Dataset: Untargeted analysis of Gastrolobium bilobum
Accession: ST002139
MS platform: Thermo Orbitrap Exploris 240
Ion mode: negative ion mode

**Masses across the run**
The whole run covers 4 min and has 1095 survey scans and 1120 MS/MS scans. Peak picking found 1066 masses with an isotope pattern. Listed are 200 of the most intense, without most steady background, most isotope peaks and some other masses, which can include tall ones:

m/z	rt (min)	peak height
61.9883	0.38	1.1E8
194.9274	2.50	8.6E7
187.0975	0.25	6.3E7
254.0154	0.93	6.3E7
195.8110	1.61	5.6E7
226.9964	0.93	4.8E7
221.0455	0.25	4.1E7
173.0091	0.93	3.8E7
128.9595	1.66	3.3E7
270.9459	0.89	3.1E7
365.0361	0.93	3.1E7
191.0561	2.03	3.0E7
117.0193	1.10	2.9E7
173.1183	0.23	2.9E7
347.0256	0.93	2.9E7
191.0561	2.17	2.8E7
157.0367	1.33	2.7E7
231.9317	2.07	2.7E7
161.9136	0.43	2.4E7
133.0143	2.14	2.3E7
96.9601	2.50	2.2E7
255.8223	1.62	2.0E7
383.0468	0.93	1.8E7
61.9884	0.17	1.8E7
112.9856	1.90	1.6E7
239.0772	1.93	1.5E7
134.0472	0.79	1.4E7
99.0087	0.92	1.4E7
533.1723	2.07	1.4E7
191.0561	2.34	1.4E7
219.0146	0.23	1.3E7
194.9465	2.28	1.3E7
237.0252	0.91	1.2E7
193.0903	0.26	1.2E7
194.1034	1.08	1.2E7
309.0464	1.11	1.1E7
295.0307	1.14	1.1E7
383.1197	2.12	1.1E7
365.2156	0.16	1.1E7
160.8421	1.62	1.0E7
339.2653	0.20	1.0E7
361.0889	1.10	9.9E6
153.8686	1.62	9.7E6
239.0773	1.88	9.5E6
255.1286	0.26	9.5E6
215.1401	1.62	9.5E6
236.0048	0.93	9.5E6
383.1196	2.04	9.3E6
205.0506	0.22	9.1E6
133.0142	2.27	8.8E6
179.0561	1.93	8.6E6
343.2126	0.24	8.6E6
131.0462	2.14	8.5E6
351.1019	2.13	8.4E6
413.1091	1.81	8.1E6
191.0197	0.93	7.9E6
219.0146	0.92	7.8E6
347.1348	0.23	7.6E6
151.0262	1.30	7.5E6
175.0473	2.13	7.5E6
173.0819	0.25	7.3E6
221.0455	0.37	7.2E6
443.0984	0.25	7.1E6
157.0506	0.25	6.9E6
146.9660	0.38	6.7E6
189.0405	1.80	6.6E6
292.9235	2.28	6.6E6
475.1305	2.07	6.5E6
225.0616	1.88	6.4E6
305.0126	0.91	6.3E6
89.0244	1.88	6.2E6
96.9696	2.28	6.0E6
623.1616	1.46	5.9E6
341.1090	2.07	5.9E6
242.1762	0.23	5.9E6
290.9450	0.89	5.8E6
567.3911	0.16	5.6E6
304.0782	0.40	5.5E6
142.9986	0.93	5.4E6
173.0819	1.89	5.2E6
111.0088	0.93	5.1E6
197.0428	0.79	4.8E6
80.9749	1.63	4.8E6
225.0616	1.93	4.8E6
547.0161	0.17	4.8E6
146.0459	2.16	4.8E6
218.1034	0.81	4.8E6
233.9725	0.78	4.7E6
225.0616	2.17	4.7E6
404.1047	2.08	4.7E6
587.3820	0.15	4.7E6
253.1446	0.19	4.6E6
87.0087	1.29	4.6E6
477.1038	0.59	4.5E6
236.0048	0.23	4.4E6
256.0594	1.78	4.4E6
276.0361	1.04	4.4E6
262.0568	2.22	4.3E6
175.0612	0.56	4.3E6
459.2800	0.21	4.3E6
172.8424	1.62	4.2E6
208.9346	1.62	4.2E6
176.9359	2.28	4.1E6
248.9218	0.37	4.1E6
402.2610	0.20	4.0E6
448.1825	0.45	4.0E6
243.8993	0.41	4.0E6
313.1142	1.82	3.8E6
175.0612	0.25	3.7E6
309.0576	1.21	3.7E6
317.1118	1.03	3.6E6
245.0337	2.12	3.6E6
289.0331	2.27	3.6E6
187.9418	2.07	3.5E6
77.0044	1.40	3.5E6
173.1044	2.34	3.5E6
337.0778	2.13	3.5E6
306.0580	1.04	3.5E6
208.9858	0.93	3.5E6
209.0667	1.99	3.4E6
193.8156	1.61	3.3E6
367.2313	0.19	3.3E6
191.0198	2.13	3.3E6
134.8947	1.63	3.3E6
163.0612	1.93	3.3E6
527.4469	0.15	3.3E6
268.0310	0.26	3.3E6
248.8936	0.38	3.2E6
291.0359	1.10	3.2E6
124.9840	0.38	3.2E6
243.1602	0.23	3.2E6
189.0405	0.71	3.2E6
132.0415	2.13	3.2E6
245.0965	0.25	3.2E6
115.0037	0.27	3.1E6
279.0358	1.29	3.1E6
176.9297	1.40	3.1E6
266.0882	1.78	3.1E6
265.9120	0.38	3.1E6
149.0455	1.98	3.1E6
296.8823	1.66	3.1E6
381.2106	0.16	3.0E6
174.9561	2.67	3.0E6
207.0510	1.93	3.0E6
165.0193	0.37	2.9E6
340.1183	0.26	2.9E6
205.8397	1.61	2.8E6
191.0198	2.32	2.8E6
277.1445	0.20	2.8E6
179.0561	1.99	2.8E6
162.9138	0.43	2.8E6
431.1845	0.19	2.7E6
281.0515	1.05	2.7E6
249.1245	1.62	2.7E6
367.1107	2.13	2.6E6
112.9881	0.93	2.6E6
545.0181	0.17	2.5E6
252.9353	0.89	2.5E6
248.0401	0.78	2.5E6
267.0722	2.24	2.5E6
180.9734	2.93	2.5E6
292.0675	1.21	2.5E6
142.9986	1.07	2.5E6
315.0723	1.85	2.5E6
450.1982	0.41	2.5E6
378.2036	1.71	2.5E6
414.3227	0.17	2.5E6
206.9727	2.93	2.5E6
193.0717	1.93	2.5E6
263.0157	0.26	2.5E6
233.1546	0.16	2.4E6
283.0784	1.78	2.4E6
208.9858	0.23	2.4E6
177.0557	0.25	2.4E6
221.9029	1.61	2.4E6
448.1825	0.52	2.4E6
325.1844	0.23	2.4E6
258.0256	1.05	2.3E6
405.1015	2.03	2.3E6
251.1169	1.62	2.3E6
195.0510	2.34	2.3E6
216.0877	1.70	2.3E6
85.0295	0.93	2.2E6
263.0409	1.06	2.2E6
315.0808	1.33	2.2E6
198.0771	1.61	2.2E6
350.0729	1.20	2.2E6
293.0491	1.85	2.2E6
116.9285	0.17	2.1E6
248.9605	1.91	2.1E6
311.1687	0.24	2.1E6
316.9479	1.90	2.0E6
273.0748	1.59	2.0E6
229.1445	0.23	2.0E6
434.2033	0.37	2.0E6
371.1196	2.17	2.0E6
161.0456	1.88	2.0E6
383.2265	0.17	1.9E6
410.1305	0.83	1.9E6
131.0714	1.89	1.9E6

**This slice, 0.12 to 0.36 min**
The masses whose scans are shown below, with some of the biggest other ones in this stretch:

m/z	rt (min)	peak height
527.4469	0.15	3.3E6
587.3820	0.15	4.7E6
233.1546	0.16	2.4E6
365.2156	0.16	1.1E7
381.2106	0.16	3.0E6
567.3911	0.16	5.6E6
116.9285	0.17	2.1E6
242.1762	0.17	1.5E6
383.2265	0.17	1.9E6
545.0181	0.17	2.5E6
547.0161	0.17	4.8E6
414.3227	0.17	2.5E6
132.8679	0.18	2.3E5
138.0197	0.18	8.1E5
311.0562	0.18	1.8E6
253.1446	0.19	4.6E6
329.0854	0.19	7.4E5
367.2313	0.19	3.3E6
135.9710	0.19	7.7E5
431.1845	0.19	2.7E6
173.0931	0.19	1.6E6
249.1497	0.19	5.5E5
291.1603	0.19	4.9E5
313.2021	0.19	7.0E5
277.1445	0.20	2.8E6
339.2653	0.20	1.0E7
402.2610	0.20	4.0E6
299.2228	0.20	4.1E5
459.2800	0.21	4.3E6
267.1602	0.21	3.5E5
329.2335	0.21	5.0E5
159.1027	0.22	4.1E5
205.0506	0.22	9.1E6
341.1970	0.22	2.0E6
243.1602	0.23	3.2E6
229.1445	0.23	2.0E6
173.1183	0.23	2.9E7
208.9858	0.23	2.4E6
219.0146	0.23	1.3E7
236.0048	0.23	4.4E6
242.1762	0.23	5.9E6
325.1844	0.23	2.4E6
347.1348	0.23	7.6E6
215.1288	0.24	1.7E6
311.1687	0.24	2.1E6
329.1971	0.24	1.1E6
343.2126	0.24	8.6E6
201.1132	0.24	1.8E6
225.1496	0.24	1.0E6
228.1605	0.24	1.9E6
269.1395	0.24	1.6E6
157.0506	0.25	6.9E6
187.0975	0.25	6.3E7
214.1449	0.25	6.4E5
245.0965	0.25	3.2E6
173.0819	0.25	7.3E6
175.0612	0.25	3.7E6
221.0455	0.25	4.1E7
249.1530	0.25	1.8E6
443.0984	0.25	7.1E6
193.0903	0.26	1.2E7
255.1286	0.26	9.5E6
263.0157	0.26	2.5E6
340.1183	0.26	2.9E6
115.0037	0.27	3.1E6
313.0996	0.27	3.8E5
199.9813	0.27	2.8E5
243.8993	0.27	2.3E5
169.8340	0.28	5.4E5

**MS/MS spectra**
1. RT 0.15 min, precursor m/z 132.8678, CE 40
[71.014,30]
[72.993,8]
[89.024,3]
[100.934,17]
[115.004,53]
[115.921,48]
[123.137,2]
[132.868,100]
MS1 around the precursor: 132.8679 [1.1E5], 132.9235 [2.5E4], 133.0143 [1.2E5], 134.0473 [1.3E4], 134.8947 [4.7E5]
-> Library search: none. No formula scored well. The spectrum may be mixed.

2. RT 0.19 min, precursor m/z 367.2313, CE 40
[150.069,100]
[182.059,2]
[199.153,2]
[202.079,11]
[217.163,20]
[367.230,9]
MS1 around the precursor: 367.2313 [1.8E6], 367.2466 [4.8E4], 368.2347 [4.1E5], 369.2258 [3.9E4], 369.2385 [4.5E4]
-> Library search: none. Candidate ion formulas, none certain: C21H35O3S- 0.55. Top candidate: [M-H]- of C21H36O3S.

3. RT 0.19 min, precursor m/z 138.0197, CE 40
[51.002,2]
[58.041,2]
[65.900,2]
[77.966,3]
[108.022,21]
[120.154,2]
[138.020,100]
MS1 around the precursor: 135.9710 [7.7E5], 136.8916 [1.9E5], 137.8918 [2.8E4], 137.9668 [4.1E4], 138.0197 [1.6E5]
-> Ion C6H4NO3-, likely [M-H]- of C6H5NO3; structure open.

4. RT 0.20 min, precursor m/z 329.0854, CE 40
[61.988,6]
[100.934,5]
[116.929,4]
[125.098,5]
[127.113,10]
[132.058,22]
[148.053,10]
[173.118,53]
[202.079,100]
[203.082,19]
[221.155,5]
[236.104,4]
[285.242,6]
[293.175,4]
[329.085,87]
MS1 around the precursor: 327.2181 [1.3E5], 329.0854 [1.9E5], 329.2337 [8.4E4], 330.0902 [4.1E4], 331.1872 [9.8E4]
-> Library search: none. Candidate ion formulas, none certain: C18H17O4S- 0.68. Top candidate: [M-H]- of C18H18O4S. Fragments with one fitting formula: 173.118 C9H17O3-, 127.113 C8H15O-, 125.098 C8H13O-.

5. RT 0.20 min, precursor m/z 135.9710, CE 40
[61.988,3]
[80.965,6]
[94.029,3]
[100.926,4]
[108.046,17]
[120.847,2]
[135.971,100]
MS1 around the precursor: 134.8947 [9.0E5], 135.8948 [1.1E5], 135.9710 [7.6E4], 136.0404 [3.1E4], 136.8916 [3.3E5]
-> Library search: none. No formula scored well. The spectrum may be mixed.

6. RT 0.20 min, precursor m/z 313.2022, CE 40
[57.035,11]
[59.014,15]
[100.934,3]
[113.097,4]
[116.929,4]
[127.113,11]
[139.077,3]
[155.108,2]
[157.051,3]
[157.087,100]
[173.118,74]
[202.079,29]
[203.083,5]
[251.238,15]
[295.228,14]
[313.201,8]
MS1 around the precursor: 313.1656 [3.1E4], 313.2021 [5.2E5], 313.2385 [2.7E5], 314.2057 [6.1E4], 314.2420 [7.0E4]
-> Tentative composition C17H29O5-.
Fragment ions: 57.035 C3H5O-; 59.014 C2H3O2-; 127.113 C8H15O-; 157.087 C8H13O3-; 173.118 C9H17O3-; 313.201 C17H29O5- (precursor)

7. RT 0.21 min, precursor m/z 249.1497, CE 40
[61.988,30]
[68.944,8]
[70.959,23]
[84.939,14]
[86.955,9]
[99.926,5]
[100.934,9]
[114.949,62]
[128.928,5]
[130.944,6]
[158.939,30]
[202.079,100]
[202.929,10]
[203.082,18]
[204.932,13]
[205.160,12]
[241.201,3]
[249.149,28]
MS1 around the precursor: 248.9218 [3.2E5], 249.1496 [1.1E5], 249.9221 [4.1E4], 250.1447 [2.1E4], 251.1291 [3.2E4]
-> Tentative composition C15H21O3-. This ion alone may not settle the call. Much of the strong signal is not assigned to this ion. The spectrum may be mixed.

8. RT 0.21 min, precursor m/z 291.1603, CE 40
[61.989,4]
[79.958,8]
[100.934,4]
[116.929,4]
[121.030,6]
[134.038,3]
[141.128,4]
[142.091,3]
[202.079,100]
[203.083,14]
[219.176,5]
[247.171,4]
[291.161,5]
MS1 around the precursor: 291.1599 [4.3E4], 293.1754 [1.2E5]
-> Ion C17H23O4-, likely [M-H]- of C17H24O4; structure open.

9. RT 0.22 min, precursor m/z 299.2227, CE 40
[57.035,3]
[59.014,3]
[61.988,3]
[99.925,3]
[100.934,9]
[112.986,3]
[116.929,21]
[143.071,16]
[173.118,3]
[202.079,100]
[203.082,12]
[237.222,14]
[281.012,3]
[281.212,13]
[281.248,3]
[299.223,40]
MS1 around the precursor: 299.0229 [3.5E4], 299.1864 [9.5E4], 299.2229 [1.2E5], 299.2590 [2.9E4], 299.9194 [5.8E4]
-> Tentative composition C17H31O4-. Much of the strong signal is not assigned to this ion. The spectrum may be mixed.

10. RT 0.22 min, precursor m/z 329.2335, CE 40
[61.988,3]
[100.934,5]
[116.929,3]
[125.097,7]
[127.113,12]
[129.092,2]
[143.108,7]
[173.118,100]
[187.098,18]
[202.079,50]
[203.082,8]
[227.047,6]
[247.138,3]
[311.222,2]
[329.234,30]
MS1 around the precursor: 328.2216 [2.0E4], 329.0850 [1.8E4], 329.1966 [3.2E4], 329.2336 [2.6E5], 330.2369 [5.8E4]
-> Tentative composition C18H33O5-.
Fragment ions: 125.097 C8H13O-; 127.113 C8H15O-; 143.108 C8H15O2-; 173.118 C9H17O3-; 187.098 C9H15O4-; 329.234 C18H33O5- (precursor)

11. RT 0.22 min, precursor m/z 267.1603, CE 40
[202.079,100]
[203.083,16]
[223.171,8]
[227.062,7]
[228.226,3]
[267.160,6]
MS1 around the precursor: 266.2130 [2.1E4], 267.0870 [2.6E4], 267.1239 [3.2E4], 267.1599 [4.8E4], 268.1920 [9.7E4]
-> Tentative composition C15H23O4-. Much of the strong signal is not assigned to this ion. The spectrum may be mixed.

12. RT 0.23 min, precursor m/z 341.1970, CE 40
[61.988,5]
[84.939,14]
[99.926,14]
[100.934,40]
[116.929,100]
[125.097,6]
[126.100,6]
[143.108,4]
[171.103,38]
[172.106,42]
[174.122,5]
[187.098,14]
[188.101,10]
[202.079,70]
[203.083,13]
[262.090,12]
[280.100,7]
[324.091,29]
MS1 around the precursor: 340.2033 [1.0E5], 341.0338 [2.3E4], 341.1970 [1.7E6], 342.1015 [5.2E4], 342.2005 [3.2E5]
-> The ion is C18H29O6-. A better scan would help confirm this. Much of the strong signal is not assigned to this ion.

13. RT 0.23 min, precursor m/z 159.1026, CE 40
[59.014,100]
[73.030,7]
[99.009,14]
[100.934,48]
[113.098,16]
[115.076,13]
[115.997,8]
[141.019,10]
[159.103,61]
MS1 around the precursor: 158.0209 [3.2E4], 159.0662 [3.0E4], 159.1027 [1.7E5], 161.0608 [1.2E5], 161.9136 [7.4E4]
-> The ion is C8H15O3-.
Fragment ions: 59.014 C2H3O2-; 73.030 C3H5O2-; 113.098 C7H13O-; 115.076 C6H11O2-; 159.103 C8H15O3- (precursor)

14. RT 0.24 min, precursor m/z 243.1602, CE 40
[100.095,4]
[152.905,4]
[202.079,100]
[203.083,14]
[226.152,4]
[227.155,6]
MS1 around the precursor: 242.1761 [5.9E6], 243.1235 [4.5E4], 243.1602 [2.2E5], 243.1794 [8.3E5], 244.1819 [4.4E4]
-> Tentative composition C13H23O4-. Much of the strong signal is not assigned to this ion. The spectrum may be mixed.

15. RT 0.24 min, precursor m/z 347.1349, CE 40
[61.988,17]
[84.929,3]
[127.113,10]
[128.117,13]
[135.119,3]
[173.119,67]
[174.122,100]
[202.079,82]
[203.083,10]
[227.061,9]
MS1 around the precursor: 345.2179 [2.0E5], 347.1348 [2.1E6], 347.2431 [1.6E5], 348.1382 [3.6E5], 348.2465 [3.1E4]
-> Tentative composition C15H23O9-. A better scan would help confirm this. Much of the strong signal is not assigned to this ion.

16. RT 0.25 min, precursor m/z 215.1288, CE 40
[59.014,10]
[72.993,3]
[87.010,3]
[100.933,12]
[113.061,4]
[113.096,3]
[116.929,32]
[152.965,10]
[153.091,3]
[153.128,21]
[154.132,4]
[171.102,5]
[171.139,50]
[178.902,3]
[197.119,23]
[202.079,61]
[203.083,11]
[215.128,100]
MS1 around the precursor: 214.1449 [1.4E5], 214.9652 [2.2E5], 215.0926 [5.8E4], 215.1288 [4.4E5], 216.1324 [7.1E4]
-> Ion C11H19O4-, likely [M-H]- of C11H20O4; structure open.

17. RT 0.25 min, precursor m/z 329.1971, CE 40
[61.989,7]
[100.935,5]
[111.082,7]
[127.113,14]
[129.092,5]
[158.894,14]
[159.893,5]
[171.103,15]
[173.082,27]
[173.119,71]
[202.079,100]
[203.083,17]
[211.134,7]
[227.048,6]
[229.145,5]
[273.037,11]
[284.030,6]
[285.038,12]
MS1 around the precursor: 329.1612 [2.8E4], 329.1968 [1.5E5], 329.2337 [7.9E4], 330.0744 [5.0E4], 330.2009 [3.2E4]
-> Tentative composition C17H29O6-.

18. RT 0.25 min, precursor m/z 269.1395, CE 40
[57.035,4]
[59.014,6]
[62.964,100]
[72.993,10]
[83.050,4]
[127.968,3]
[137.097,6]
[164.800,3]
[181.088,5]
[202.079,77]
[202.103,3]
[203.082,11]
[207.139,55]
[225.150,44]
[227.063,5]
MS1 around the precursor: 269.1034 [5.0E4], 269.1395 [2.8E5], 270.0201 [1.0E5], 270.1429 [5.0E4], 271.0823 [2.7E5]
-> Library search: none. No formula scored well. Losses from the precursor: CO2 to 225.150. Fragments with one fitting formula: 72.993 C2HO3-, 59.014 C2H3O2-.

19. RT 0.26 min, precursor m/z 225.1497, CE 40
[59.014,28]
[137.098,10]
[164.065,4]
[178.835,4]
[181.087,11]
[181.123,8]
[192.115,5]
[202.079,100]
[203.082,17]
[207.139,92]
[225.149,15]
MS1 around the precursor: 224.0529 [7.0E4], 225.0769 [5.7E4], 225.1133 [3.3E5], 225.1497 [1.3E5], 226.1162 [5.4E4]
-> The ion is C13H21O3-. The spectrum may be mixed.
Ranked candidates for C13H22O3 [M-H]-: 0.12 CC1=CC(=O)CC(C)(C)C1CCC(O)CO; 0.88 something else
Fragment ions: 59.014 C2H3O2-; 137.098 C9H13O-; 181.087 C10H13O3-; 181.123 C11H17O2-; 207.139 C13H19O2-; 225.149 C13H21O3- (precursor)

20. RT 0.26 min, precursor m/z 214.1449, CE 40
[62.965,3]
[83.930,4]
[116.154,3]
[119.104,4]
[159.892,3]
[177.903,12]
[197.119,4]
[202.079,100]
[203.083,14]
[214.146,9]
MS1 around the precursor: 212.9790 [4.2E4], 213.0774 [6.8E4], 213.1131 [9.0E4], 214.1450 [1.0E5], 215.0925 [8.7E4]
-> Tentative composition C11H20NO3-. Much of the strong signal is not assigned to this ion.

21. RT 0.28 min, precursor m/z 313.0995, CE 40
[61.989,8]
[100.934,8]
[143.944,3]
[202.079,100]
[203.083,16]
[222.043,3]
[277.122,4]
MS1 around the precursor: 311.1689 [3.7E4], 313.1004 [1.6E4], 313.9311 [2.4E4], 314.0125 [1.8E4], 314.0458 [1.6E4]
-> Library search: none. Candidate ion formulas, none certain: C17H14FN2O3- 0.90. Top candidate: [M-H]- of C17H15FN2O3.

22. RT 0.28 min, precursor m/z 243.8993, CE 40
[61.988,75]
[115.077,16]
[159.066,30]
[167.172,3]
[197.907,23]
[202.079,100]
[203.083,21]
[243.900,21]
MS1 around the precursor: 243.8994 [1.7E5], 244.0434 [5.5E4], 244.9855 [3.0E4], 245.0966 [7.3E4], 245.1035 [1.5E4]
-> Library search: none. No formula scored well.

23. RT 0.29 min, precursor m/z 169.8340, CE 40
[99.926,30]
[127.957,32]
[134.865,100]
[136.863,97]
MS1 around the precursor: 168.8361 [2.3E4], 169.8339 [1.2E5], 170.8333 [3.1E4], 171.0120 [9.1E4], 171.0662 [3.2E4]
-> Reads as inorganic or metal-containing ion.

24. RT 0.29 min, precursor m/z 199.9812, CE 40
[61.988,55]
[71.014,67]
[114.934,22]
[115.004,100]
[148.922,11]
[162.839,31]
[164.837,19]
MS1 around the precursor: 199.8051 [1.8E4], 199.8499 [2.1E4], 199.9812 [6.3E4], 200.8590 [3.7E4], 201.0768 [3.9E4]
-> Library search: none. No formula scored well.

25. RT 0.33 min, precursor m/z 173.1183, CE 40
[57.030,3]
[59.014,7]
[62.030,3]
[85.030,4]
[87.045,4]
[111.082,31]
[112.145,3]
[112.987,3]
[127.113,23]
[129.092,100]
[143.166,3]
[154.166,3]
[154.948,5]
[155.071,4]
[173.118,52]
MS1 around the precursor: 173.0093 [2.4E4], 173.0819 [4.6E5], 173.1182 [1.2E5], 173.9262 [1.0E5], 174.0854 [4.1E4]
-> The ion is C9H17O3-.
Fragment ions: 59.014 C2H3O2-; 111.082 C7H11O-; 127.113 C8H15O-; 129.092 C7H13O2-; 173.118 C9H17O3- (precursor)

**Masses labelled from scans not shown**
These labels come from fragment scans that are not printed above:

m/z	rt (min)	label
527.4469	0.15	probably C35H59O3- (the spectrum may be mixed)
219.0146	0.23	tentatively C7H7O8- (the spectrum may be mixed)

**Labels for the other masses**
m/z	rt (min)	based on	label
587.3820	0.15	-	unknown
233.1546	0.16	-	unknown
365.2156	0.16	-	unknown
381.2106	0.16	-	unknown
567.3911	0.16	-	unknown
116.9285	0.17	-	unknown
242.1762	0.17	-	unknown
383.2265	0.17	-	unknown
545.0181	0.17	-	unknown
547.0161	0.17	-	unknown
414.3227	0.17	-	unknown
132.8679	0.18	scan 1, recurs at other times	unknown (perhaps background, or a peak's tail)
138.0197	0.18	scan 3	probably C6H5NO3 [M-H]-
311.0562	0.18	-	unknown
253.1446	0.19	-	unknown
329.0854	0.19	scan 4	unknown
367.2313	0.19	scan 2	unknown
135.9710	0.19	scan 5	unknown
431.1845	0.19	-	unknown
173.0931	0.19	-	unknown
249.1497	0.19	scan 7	tentatively C15H21O3- (the spectrum may be mixed)
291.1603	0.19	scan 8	probably C17H24O4 [M-H]-
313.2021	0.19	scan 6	tentatively C17H29O5-
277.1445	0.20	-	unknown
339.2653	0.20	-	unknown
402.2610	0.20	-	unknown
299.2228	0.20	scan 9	tentatively C17H31O4- (the spectrum may be mixed)
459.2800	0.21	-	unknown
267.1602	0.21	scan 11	tentatively C15H23O4- (the spectrum may be mixed)
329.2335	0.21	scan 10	tentatively C18H33O5-
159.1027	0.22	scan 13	C8H15O3-
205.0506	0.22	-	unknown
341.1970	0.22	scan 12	probably C18H29O6- (the spectrum may be mixed)
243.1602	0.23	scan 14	tentatively C13H23O4- (the spectrum may be mixed)
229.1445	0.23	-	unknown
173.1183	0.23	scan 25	C9H17O3-
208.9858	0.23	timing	probably [M+Cl]- of the molecule that gives 219.0146 (tentatively C6H6O6)
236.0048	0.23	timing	probably [M+NO3]- of the molecule that gives 219.0146 (tentatively C6H6O6)
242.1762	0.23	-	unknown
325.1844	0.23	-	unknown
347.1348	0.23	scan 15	tentatively C15H23O9- (the spectrum may be mixed)
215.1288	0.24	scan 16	probably C11H20O4 [M-H]-
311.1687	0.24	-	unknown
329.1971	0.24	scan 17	tentatively C17H29O6-
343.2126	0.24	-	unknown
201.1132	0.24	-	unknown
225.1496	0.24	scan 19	C13H21O3- (the spectrum may be mixed)
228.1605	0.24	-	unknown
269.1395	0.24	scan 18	unknown
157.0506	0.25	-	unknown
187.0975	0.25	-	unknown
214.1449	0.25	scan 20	tentatively C11H20NO3- (the spectrum may be mixed)
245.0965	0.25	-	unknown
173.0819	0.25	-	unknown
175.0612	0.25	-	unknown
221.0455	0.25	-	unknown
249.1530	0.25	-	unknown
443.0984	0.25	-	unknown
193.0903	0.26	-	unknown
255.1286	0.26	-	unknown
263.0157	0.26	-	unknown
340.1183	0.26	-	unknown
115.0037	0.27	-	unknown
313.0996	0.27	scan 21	unknown
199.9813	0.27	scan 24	unknown
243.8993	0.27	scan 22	unknown
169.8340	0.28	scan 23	probably an inorganic or metal-containing ion

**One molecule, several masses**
- At 0.23 min, 3 masses probably come from one molecule, C6H6O6: 219.0146 [M+HCOO]-, 208.9858 [M+Cl]- and 236.0048 [M+NO3]-.